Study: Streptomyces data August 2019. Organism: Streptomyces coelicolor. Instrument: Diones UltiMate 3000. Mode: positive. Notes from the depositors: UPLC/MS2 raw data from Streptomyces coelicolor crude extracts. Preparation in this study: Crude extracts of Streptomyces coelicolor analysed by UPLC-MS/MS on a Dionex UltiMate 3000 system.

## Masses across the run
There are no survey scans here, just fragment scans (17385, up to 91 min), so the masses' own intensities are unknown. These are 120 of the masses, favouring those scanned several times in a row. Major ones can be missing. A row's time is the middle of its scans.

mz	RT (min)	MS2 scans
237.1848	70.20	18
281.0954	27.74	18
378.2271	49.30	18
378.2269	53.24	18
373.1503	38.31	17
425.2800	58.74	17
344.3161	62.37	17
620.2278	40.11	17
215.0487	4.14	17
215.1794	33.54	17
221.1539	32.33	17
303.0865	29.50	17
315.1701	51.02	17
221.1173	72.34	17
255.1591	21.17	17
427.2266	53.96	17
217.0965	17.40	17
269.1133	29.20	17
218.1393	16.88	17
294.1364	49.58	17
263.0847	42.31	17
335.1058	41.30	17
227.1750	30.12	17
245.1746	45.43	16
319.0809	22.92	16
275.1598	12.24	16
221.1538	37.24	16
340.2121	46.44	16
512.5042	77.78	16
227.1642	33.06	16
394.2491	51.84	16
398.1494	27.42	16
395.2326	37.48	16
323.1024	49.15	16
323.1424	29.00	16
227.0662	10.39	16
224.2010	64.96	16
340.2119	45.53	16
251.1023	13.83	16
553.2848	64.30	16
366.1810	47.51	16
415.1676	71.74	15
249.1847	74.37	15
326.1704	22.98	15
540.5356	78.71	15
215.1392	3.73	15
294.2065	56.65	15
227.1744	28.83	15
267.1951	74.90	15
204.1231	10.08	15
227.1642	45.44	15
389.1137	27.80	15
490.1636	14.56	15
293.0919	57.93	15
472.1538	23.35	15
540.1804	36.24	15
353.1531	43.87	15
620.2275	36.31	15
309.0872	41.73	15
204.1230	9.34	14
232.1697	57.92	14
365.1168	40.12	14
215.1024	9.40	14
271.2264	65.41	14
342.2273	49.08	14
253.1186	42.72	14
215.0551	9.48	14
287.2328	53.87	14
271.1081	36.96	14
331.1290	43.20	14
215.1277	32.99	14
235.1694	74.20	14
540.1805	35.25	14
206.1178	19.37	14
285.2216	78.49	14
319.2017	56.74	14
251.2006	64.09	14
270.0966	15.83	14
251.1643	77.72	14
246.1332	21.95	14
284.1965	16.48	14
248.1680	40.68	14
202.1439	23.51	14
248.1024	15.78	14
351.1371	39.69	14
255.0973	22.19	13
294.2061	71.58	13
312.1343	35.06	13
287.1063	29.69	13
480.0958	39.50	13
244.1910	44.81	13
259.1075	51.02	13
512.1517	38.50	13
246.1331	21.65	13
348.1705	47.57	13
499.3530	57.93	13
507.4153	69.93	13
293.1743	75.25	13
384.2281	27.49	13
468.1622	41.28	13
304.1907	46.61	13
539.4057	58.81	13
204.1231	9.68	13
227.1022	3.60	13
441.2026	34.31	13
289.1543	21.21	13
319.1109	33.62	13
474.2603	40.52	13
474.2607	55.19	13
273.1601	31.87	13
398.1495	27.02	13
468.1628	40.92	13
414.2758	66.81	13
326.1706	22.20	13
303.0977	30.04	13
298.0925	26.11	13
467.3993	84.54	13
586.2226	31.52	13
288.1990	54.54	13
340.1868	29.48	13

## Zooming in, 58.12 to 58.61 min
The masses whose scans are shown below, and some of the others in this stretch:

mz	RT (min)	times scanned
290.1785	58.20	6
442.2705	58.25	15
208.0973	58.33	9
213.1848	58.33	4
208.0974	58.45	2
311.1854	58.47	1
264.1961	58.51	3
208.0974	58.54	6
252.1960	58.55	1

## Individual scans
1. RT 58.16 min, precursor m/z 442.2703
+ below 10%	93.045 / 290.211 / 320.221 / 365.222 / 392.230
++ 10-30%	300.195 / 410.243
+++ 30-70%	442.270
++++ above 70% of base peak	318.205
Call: Tentative formulas, best first: C25H36N3O4+, score 0.67. If right, neutral C25H35N3O4, [M+H]+. If C25H36N3O4+: peaks explained: 410.243 C24H32N3O3+, 318.205 C19H28NO3+, 300.195 C19H26NO2+. Neutral losses: CH4O to 410.243.

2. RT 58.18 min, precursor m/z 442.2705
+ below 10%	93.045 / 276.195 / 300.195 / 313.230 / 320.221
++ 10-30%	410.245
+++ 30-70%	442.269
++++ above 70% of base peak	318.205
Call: Tentative formulas, best first: C23H41NO5P+, score 0.37; C25H36N3O4+, score 0.18. Neutral losses: CH4O to 410.245.

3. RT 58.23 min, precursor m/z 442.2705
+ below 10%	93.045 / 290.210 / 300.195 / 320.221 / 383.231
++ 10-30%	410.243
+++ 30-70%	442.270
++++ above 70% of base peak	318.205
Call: Tentative formulas, best first: C23H41NO5P+, score 0.39; C25H36N3O4+, score 0.18. Neutral losses: CH4O to 410.243.

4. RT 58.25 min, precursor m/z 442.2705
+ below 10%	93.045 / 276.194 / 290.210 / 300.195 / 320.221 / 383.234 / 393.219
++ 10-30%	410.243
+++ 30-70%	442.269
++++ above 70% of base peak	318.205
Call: Tentative formulas, best first: C23H41NO5P+, score 0.26; C25H36N3O4+, score 0.19. Neutral losses: CH4O to 410.243.

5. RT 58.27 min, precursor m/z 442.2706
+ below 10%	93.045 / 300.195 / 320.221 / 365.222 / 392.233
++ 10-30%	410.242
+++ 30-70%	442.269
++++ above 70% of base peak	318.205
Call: Tentative formulas, best first: C23H41NO5P+, score 0.44; C25H36N3O4+, score 0.29. Neutral losses: CH4O to 410.242.

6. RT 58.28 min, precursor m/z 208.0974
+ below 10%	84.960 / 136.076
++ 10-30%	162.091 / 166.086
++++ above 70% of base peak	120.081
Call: Tentatively N-acetylphenylalanine, CC(=O)NC(Cc1ccccc1)C(=O)O (C11H13NO3, [M+H]+). (p = 0.61).
Chance of each structure for C11H13NO3 [M+H]+:
N-acetylphenylalanine, CC(=O)NC(Cc1ccccc1)C(=O)O 61%
none of these 39%

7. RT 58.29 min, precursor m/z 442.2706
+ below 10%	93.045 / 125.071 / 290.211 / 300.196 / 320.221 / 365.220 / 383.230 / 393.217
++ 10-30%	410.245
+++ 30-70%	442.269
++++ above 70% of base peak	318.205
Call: Best ion formula, uncertain: C25H36N3O4+. The call may need more than this one scan. (p = 0.60)

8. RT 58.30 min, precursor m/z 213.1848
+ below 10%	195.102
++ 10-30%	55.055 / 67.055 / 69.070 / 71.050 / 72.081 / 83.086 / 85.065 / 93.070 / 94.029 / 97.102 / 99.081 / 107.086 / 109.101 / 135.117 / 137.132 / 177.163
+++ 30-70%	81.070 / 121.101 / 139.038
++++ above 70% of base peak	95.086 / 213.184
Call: Fragment formulas: 177.163 C13H21+, 95.086 C7H11+, 81.070 C6H9+. C13H25O2+; most likely C13H24O2 as [M+H]+. No structure assigned. (p = 0.90)

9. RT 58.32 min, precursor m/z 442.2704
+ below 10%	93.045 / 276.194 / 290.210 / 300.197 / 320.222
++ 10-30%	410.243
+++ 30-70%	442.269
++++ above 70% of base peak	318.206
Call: Tentative formulas, best first: C25H36N3O4+, score 0.68. If right, neutral C25H35N3O4, [M+H]+. Neutral losses: CH4O to 410.243.

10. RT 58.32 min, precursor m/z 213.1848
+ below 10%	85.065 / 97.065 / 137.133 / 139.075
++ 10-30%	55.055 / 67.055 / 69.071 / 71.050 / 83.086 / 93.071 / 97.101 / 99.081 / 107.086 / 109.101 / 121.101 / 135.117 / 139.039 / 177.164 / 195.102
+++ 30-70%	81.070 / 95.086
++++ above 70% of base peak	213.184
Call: Fragment formulas: 95.086 C7H11+, 81.070 C6H9+. C13H25O2+; most likely C13H24O2 as [M+H]+. No structure assigned. (p = 0.90)

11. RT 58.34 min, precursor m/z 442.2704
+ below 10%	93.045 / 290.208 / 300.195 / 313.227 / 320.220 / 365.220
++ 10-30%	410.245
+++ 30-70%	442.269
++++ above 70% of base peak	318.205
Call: Tentative formulas, best first: C25H36N3O4+, score 0.31; C23H41NO5P+, score 0.22. Neutral losses: CH4O to 410.245.

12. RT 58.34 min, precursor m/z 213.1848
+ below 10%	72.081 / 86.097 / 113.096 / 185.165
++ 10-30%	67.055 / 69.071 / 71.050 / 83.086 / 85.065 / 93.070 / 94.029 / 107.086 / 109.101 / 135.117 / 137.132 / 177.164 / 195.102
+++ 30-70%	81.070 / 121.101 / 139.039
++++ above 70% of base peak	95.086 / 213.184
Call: Assigned ions: 177.164 C13H21+, 95.086 C7H11+, 81.070 C6H9+. C13H25O2+; most likely C13H24O2 as [M+H]+. No structure assigned. (p = 0.89)

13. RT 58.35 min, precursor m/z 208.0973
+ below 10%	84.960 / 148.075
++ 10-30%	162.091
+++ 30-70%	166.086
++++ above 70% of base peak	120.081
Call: Fragments: 166.086 C9H12NO2+, 162.091 C10H12NO+, 120.081 C8H10N+. Tentatively N-acetylphenylalanine, CC(=O)NC(Cc1ccccc1)C(=O)O (C11H13NO3, [M+H]+). (p = 0.61). Likely class: Carboxylic acids and derivatives.
Chance of each structure for C11H13NO3 [M+H]+:
N-acetylphenylalanine, CC(=O)NC(Cc1ccccc1)C(=O)O 61%
none of these 39%

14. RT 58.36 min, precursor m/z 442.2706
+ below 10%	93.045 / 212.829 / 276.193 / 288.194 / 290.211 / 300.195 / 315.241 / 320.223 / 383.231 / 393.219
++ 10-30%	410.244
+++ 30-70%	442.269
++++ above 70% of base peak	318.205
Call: Best ion formula, uncertain: C25H36N3O4+. The call may need more than this one scan. (p = 0.67)

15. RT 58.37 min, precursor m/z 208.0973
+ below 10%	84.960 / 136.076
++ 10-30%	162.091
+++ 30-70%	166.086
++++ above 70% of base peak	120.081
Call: Assigned product ions: 166.086 C9H12NO2+, 162.091 C10H12NO+, 120.081 C8H10N+. Tentatively N-acetylphenylalanine, CC(=O)NC(Cc1ccccc1)C(=O)O (C11H13NO3, [M+H]+). (p = 0.61).
Chance of each structure for C11H13NO3 [M+H]+:
N-acetylphenylalanine, CC(=O)NC(Cc1ccccc1)C(=O)O 61%
none of these 39%

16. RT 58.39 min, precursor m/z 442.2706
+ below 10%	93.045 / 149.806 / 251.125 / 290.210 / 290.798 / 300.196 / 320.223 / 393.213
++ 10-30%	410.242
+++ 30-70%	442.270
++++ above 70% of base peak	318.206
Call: Best ion formula, uncertain: C25H36N3O4+. The call may need more than this one scan. (p = 0.65)

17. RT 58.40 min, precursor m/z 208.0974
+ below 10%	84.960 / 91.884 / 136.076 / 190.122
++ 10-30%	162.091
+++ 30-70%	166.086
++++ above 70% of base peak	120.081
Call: Peaks explained: 166.086 C9H12NO2+, 162.091 C10H12NO+, 120.081 C8H10N+. Tentatively N-acetylphenylalanine, CC(=O)NC(Cc1ccccc1)C(=O)O (C11H13NO3, [M+H]+). (p = 0.61). Likely class: Carboxylic acids and derivatives.
Chance of each structure for C11H13NO3 [M+H]+:
N-acetylphenylalanine, CC(=O)NC(Cc1ccccc1)C(=O)O 61%
none of these 39%

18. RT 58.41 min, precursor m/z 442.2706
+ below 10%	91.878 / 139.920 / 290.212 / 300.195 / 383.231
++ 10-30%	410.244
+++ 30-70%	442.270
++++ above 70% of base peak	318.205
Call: Tentative formulas, best first: C23H41NO5P+, score 0.29; C25H36N3O4+, score 0.21. Neutral losses: CH4O to 410.244.

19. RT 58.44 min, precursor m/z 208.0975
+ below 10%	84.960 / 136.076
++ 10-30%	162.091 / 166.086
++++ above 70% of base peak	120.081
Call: Assigned ions: 166.086 C9H12NO2+, 162.091 C10H12NO+, 136.076 C8H10NO+, 120.081 C8H10N+. Tentatively N-acetylphenylalanine, CC(=O)NC(Cc1ccccc1)C(=O)O (C11H13NO3, [M+H]+). (p = 0.61). Likely class: Carboxylic acids and derivatives.
Chance of each structure for C11H13NO3 [M+H]+:
N-acetylphenylalanine, CC(=O)NC(Cc1ccccc1)C(=O)O 61%
none of these 39%

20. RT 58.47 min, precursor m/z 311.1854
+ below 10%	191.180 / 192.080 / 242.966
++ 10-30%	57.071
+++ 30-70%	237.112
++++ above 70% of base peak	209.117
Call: C17H27O5+; most likely C17H26O5 as [M+H]+. No structure assigned. This scan alone may not settle the call. (p = 0.78)

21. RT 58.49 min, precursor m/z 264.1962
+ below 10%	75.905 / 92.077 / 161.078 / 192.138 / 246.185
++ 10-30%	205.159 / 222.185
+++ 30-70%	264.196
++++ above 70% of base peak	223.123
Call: Fragments: 246.185 C16H24NO+, 222.185 C14H24NO+, 205.159 C14H21O+, 192.138 C12H18NO+. Best ion formula, uncertain: C16H26NO2+.

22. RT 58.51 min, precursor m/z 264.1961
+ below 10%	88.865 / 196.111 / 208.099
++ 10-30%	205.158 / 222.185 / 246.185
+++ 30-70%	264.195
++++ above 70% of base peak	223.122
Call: Assigned ions: 246.185 C16H24NO+, 222.185 C14H24NO+. Best ion formula, uncertain: C16H26NO2+. Much of the strong signal is not assigned to this ion.

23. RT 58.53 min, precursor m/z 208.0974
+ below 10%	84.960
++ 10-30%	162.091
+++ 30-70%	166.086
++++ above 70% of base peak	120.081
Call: Peaks explained: 166.086 C9H12NO2+, 162.091 C10H12NO+, 120.081 C8H10N+. Tentatively N-acetylphenylalanine, CC(=O)NC(Cc1ccccc1)C(=O)O (C11H13NO3, [M+H]+). (p = 0.61). Likely class: Carboxylic acids and derivatives.
Chance of each structure for C11H13NO3 [M+H]+:
N-acetylphenylalanine, CC(=O)NC(Cc1ccccc1)C(=O)O 61%
none of these 39%

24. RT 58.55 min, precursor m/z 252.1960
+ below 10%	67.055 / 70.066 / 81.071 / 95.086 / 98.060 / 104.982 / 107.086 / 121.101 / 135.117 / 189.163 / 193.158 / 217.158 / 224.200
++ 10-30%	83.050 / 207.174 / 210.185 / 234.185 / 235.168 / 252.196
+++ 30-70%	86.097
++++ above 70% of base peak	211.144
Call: Fragment formulas: 235.168 C15H23O2+, 210.185 C13H24NO+, 86.097 C5H12N+, 83.050 C5H7O+. Ion formula C15H26NO2+; adduct and structure open. (p = 1.00)

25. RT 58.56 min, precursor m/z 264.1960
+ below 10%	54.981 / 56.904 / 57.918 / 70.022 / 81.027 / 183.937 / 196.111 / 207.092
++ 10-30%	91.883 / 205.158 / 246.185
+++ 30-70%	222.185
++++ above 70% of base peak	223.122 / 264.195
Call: Fragments: 246.185 C16H24NO+, 222.185 C14H24NO+, 205.158 C14H21O+. Best ion formula, uncertain: C16H26NO2+.

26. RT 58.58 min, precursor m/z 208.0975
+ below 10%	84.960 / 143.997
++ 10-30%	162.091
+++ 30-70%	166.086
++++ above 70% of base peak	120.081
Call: Fragments: 166.086 C9H12NO2+, 120.081 C8H10N+. Tentatively N-acetylphenylalanine, CC(=O)NC(Cc1ccccc1)C(=O)O (C11H13NO3, [M+H]+). (p = 0.61). Likely class: Carboxylic acids and derivatives.
Chance of each structure for C11H13NO3 [M+H]+:
N-acetylphenylalanine, CC(=O)NC(Cc1ccccc1)C(=O)O 61%
none of these 39%

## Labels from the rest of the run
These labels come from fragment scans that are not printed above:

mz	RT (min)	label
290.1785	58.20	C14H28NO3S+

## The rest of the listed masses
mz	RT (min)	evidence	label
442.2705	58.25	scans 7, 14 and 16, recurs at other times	tentatively C25H36N3O4+ (perhaps background, or a peak's tail)
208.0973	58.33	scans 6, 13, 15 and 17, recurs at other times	tentatively N-acetylphenylalanine, C11H13NO3 [M+H]+ (perhaps background, or a peak's tail)
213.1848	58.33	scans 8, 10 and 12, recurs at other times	probably C13H24O2 [M+H]+ (perhaps background, or a peak's tail)
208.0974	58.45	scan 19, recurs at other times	tentatively N-acetylphenylalanine, C11H13NO3 [M+H]+ (perhaps background, or a peak's tail)
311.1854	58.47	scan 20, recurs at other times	probably C17H26O5 [M+H]+ (perhaps background, or a peak's tail)
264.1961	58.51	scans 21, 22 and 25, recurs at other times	tentatively C16H26NO2+ (perhaps background, or a peak's tail)
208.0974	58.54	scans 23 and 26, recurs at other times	tentatively N-acetylphenylalanine, C11H13NO3 [M+H]+ (perhaps background, or a peak's tail)
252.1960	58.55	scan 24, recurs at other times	C15H26NO2+ (perhaps background, or a peak's tail)